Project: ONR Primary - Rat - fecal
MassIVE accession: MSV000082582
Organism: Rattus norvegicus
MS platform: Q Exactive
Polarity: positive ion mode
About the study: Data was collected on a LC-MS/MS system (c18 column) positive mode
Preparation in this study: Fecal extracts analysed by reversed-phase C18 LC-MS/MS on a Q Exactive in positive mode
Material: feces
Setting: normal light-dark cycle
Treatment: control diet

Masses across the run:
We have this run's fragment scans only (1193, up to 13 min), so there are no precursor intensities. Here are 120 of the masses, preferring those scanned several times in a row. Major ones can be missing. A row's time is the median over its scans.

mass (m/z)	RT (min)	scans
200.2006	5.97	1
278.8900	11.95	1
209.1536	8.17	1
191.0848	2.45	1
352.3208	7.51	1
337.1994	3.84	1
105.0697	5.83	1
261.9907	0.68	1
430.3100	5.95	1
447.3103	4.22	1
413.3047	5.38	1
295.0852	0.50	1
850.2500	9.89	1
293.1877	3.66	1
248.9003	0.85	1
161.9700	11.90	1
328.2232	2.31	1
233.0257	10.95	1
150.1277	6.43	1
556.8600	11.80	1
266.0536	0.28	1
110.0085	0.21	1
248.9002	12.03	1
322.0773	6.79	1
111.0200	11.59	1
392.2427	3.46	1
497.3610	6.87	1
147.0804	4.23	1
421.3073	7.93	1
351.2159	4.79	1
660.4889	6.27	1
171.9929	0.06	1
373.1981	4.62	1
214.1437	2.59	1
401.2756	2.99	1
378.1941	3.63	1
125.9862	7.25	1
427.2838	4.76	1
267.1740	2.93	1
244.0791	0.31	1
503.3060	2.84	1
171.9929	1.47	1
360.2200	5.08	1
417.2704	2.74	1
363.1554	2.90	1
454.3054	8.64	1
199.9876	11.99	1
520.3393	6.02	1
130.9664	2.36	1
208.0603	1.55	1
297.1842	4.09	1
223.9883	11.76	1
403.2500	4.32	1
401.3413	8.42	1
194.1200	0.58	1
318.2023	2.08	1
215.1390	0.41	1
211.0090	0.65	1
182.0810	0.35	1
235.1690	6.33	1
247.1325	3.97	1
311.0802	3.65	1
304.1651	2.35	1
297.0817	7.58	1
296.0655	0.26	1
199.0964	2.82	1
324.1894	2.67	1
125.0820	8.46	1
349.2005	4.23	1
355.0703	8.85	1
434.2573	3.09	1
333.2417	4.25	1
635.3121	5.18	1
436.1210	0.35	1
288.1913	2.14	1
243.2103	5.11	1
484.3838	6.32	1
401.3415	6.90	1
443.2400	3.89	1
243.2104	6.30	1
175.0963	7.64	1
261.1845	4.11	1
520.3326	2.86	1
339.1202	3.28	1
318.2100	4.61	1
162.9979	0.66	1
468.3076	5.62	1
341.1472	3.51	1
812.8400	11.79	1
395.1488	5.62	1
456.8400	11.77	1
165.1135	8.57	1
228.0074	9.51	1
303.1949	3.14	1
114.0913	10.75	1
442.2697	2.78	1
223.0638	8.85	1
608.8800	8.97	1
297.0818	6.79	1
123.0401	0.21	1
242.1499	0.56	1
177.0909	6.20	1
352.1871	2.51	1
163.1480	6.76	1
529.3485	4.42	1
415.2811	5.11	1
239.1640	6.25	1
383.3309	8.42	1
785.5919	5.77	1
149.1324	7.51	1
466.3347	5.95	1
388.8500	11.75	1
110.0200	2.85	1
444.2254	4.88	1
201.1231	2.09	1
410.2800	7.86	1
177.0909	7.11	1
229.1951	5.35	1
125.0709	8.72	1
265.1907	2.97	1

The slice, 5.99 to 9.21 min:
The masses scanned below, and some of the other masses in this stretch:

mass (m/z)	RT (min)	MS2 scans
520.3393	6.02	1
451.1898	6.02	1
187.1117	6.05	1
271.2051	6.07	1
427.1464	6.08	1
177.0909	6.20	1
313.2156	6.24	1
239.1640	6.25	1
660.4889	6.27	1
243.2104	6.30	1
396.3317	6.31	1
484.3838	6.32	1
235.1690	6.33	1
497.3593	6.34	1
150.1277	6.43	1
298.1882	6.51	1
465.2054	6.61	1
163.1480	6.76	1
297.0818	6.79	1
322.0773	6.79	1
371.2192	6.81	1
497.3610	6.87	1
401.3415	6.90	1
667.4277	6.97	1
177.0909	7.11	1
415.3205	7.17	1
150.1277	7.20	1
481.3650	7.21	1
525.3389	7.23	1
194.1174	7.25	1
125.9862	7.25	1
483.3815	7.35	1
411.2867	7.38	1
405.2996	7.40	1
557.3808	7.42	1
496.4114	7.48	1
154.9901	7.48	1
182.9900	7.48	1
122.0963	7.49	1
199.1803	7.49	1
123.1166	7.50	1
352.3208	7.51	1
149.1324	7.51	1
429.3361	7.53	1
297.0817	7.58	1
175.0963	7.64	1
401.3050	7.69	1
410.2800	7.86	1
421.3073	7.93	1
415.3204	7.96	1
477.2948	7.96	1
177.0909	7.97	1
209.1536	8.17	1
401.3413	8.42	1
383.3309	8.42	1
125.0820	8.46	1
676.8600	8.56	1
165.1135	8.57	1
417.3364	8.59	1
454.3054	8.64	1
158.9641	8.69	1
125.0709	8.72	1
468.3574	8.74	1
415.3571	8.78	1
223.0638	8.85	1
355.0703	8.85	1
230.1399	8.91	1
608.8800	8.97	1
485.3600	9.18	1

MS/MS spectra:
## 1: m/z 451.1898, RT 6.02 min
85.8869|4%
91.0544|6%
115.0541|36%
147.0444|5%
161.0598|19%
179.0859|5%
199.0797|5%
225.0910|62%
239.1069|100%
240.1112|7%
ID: Formula candidates: C22H31N2O6S+ 0.61. If right, neutral C22H30N2O6S, [M+H]+. Assuming C22H31N2O6S+: fragment formulas: 199.0797 C10H15O2S+, 161.0598 C10H9O2+, 147.0444 C9H7O2+, 115.0541 C9H7+, 91.0544 C7H7+. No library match.

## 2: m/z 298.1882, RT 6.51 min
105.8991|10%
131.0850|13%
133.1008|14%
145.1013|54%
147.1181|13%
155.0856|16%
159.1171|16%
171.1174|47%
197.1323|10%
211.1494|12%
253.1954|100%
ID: Low-mass fragments fit 171.1174 C13H15+, 159.1171 C12H15+, 145.1013 C11H13+, 133.1008 C10H13+, 131.0850 C10H11+. No formula scored well. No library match.

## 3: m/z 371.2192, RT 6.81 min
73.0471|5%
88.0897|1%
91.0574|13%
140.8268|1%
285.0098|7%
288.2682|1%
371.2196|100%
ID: Likely siloxane background ion. Confidence 0.95.

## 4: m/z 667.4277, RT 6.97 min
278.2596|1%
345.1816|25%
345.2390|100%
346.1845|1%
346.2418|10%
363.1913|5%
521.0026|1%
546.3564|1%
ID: Formula candidates: C34H59N4O9+ 0.12. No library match.

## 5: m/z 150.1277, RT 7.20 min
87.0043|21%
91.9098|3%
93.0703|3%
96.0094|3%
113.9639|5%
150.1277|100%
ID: Tentative composition C10H16N+.

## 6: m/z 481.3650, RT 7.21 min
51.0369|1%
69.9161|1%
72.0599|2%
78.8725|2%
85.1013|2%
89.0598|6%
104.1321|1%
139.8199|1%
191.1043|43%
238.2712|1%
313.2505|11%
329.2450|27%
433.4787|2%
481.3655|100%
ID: Tentative composition C30H50NaO3+. Confidence 0.71.
Annotated peaks:
85.1013 C6H13+
191.1043 C10H16NaO2+
313.2505 C20H34NaO+
329.2450 C20H34NaO2+
481.3655 C30H50NaO3+ precursor

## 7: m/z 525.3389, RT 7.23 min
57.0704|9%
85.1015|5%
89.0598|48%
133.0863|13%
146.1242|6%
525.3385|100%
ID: Low-mass fragments fit 133.0863 C6H13O3+, 89.0598 C4H9O2+, 85.1015 C6H13+, 57.0704 C4H9+. Often a marker: 133.0863 (polyethylene glycol unit), 89.0598 (polyethylene glycol unit); isomers are possible. Formula candidates: C27H50NaO8+ 0.16. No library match.

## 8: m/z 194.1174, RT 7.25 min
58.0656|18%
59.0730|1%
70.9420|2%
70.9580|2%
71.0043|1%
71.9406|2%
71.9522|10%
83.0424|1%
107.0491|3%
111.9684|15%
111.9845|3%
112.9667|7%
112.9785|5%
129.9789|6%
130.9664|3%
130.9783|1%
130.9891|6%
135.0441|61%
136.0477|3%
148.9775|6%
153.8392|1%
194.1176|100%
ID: Likely formula C11H16NO2 ([M]+, ion C11H16NO2+). Confidence 0.74.
Structure candidates for C11H16NO2 [M]+, most likely first:
(4-carboxyphenyl)methyl-trimethylazanium, C[N+](C)(C)Cc1ccc(C(=O)O)cc1, p=53%
none of these, p=47%
Annotated peaks:
58.0656 C3H8N+
107.0491 C7H7O+ (C4H9NO lost)
135.0441 C8H7O2+ (C3H9N lost)
194.1176 C11H16NO2+ precursor

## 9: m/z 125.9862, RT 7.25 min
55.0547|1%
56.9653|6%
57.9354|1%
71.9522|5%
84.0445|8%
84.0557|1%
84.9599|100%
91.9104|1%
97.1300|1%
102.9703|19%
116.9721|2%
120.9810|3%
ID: Likely calcium adduct ion: CaC3H4NO2+. Confidence 0.65.

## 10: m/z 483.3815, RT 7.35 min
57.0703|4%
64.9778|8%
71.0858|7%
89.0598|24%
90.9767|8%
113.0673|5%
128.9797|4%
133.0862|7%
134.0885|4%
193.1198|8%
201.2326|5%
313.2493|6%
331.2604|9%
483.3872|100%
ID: Low-mass fragments fit 133.0862 C6H13O3+, 89.0598 C4H9O2+, 71.0858 C5H11+, 57.0703 C4H9+. Often a marker: 133.0862 (polyethylene glycol unit), 89.0598 (polyethylene glycol unit); isomers are possible. No formula scored well. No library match.

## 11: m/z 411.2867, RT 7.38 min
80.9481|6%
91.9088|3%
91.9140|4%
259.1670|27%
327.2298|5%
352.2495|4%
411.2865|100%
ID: Tentative composition C25H40NaO3+. This scan alone may not settle the call. Confidence 0.78.
Annotated peaks:
259.1670 C15H24NaO2+
327.2298 C20H32NaO2+ (C5H8O lost)
411.2865 C25H40NaO3+ precursor

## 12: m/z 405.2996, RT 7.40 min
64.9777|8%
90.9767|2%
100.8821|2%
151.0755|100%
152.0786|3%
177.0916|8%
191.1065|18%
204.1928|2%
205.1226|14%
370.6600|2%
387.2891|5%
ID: Likely 11'-Carboxy-gamma-chromanol, Cc1c(O)cc2c(c1C)OC(C)(CCCC(C)CCCC(C)CCC(=O)O)CC2 or a close isomer (C25H40O4, [M+H]+). Confidence 0.71. Likely class: Prenol lipids.
Annotated peaks:
151.0755 C9H11O2+
177.0916 C11H13O2+
191.1065 C12H15O2+
205.1226 C13H17O2+
387.2891 C25H39O3+ (H2O lost)

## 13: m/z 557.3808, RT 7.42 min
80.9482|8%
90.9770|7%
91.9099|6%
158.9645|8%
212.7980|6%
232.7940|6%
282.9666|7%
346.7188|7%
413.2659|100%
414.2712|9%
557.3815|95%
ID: [M+Na]+ of C32H54O6, probably CCCCCCCC(=O)OC1CCC2(C)C(C1)CC(O)C1C2CC(O)C2(C)C(C(C)CCC(=O)O)CCC12. Confidence 0.71. Likely class: Steroids and steroid derivatives. Another ion of the same compound would help confirm this.
Annotated peaks:
413.2659 C24H38NaO4+
557.3815 C32H54NaO6+ precursor

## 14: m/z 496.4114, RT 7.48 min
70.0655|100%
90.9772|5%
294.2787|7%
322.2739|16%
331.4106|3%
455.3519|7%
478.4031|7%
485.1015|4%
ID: Tentative composition C28H54N3O4+. Confidence 0.76.
Annotated peaks:
70.0655 C4H8N+
294.2787 C19H36NO+
322.2739 C20H36NO2+

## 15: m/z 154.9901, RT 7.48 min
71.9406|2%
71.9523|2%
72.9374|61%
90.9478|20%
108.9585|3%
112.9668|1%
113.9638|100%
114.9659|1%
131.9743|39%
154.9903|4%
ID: Likely inorganic or metal-containing ion. Confidence 0.80.

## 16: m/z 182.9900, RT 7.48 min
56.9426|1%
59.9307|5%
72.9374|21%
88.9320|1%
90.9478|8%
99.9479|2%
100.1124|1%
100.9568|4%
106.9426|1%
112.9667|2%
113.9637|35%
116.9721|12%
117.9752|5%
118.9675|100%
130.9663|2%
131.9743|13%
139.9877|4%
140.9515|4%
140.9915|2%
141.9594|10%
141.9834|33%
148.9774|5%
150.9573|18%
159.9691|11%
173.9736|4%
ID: Likely inorganic or metal-containing ion. Confidence 0.80.

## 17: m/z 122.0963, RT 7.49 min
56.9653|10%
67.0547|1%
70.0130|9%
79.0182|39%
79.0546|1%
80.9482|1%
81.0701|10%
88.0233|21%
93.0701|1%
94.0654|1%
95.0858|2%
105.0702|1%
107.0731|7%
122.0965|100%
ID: Likely formula C8H11N ([M+H]+, ion C8H12N+).

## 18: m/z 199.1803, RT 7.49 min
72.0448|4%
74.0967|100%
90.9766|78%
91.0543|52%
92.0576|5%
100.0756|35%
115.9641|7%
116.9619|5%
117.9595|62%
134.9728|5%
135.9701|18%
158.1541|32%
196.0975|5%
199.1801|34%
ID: Tentative composition C11H23N2O+. Confidence 0.61. Likely class: Organic carbonic acids and derivatives.
Annotated peaks:
72.0448 C3H6NO+
74.0967 C4H12N+
91.0543 C7H7+
100.0756 C5H10NO+ (C6H13N lost)
158.1541 C9H20NO+ (C2H3N lost)
199.1801 C11H23N2O+ precursor

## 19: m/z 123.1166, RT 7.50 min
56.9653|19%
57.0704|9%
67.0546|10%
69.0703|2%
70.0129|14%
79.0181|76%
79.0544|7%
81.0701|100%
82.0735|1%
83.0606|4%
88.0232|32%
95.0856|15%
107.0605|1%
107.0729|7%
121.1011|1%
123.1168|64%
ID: Tentative composition C9H15+.

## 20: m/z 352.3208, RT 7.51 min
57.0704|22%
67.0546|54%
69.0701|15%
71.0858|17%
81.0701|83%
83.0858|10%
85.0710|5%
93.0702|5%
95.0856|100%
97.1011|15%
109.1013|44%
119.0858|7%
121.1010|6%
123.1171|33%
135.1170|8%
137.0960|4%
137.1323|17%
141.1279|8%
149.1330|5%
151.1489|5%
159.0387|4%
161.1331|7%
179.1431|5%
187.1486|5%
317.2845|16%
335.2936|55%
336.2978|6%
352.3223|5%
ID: Tentatively the lipid FA 22:3 (C22H38O2, [M+NH4]+). Confidence 0.52.
Annotated peaks:
57.0704 C4H9+
67.0546 C5H7+
69.0701 C5H9+
71.0858 C5H11+
81.0701 C6H9+
83.0858 C6H11+
93.0702 C7H9+
95.0856 C7H11+
97.1011 C7H13+
109.1013 C8H13+
119.0858 C9H11+
121.1010 C9H13+
123.1171 C9H15+
135.1170 C10H15+
137.0960 C9H13O+
137.1323 C10H17+
141.1279 C9H17O+
149.1330 C11H17+
151.1489 C11H19+
161.1331 C12H17+
179.1431 C12H19O+
187.1486 C14H19+
317.2845 C22H37O+ (H2O + NH3 lost)
335.2936 C22H39O2+ (NH3 lost)
352.3223 C22H42NO2+ precursor

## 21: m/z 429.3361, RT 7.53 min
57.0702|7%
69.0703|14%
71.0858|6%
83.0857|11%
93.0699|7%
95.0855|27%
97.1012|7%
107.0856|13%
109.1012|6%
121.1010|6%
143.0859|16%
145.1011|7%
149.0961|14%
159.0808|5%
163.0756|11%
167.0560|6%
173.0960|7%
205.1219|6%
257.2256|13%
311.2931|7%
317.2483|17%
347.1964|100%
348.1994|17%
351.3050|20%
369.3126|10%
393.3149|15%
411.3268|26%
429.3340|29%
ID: Ion formula C28H45O3+; adduct and structure open. Confidence 1.00.
Annotated peaks:
57.0702 C4H9+
69.0703 C5H9+
71.0858 C5H11+
83.0857 C6H11+
93.0699 C7H9+
95.0855 C7H11+
97.1012 C7H13+
107.0856 C8H11+
109.1012 C8H13+
121.1010 C9H13+
143.0859 C11H11+
145.1011 C11H13+
149.0961 C10H13O+
159.0808 C11H11O+
163.0756 C10H11O2+
173.0960 C12H13O+
205.1219 C13H17O2+
257.2256 C19H29+
317.2483 C21H33O2+
351.3050 C26H39+ (C2H6O3 lost)
393.3149 C28H41O+ (2 H2O lost)
411.3268 C28H43O2+ (H2O lost)
429.3340 C28H45O3+ precursor

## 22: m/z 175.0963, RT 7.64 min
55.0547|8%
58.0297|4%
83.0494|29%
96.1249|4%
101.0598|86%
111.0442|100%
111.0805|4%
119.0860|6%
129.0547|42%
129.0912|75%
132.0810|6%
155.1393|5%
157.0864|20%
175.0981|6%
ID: Likely formula C8H14O4 ([M+H]+, ion C8H15O4+). Confidence 0.99.
Structure candidates for C8H14O4 [M+H]+, most likely first:
6-ethoxy-6-oxohexanoic acid, CCOC(=O)CCCCC(=O)O, p=44%
Suberic acid, O=C(O)CCCCCCC(=O)O, p=5%
none of these, p=51%
Annotated peaks:
55.0547 C4H7+
83.0494 C5H7O+ (C3H8O3 lost)
101.0598 C5H9O2+ (C3H6O2 lost)
111.0442 C6H7O2+
129.0547 C6H9O3+ (C2H6O lost)
129.0912 C7H13O2+ (CH2O2 lost)
157.0864 C8H13O3+ (H2O lost)
175.0981 C8H15O4+ precursor

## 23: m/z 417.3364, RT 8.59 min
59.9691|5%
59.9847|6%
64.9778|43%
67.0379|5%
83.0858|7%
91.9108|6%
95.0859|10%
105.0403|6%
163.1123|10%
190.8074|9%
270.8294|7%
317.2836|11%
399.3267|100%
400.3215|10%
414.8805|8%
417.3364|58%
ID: Ion formula C27H45O3+; adduct and structure open. This scan alone may not settle the call. Confidence 0.96.
Annotated peaks:
83.0858 C6H11+
95.0859 C7H11+
163.1123 C11H15O+
317.2836 C22H37O+
399.3267 C27H43O2+ (H2O lost)
417.3364 C27H45O3+ precursor

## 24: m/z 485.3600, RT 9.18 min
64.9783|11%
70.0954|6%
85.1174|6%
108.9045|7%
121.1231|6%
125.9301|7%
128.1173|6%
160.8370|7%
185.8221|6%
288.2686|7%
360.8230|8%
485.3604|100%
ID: Ion formula C29H50NaO4+; adduct and structure open. Another ion of the same compound would help confirm this.

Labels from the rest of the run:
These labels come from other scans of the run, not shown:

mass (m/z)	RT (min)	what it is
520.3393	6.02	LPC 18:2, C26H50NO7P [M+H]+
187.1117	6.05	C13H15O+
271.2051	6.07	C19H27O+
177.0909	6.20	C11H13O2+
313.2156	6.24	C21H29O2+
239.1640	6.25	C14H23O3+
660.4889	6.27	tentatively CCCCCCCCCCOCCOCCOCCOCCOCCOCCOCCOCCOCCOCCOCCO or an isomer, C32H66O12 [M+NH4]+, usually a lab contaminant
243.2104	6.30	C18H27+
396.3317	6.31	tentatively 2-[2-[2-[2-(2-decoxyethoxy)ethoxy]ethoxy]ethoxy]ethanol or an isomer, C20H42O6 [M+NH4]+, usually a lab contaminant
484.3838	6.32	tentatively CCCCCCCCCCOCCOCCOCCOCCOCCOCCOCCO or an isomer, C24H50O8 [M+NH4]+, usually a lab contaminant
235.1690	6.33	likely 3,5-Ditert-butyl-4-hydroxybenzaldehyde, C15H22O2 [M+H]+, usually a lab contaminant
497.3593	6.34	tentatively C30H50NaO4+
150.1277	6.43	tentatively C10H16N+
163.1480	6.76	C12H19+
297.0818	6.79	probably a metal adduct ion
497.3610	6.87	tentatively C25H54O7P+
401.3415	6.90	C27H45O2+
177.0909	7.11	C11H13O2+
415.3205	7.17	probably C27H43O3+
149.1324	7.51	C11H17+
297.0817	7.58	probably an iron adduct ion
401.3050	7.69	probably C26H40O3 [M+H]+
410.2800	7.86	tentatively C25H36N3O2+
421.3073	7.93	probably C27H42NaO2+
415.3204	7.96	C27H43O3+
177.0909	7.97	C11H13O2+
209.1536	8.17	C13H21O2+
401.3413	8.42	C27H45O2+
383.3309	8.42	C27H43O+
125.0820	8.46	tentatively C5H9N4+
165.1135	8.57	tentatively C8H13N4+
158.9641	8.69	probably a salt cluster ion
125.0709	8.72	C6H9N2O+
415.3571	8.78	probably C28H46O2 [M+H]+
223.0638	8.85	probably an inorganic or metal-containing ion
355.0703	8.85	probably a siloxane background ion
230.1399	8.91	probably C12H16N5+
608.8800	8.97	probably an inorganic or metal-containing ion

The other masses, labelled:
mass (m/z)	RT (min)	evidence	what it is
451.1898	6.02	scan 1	unknown
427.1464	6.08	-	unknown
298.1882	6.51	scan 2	unknown
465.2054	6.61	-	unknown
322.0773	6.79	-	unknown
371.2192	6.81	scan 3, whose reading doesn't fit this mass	unknown
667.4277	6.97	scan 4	unknown
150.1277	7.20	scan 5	tentatively C10H16N+
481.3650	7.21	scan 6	tentatively C30H50NaO3+
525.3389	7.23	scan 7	unknown
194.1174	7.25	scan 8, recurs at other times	probably C11H16NO2 [M]+ (perhaps background, or a peak's tail)
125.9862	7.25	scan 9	probably a calcium adduct ion
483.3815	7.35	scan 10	unknown
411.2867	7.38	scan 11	tentatively C25H40NaO3+
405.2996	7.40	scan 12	likely 11'-Carboxy-gamma-chromanol or an isomer, C25H40O4 [M+H]+
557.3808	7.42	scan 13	likely CCCCCCCC(=O)OC1CCC2(C)C(C1)CC(O)C1C2CC(O)C2(C)C(C(C)CCC(=O)O)CCC12, C32H54O6 [M+Na]+
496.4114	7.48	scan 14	tentatively C28H54N3O4+
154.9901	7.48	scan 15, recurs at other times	probably an inorganic or metal-containing ion (perhaps background, or a peak's tail)
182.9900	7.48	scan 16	probably an inorganic or metal-containing ion
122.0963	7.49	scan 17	probably C8H11N [M+H]+
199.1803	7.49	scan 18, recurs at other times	tentatively C11H23N2O+ (perhaps background, or a peak's tail)
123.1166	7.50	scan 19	tentatively C9H15+
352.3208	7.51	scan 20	tentatively FA 22:3, C22H38O2 [M+NH4]+
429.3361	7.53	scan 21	C28H45O3+
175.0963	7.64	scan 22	probably C8H14O4 [M+H]+
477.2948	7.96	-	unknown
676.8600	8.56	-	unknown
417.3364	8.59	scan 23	probably C27H45O3+
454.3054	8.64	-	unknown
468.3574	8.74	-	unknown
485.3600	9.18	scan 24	probably C29H50NaO4+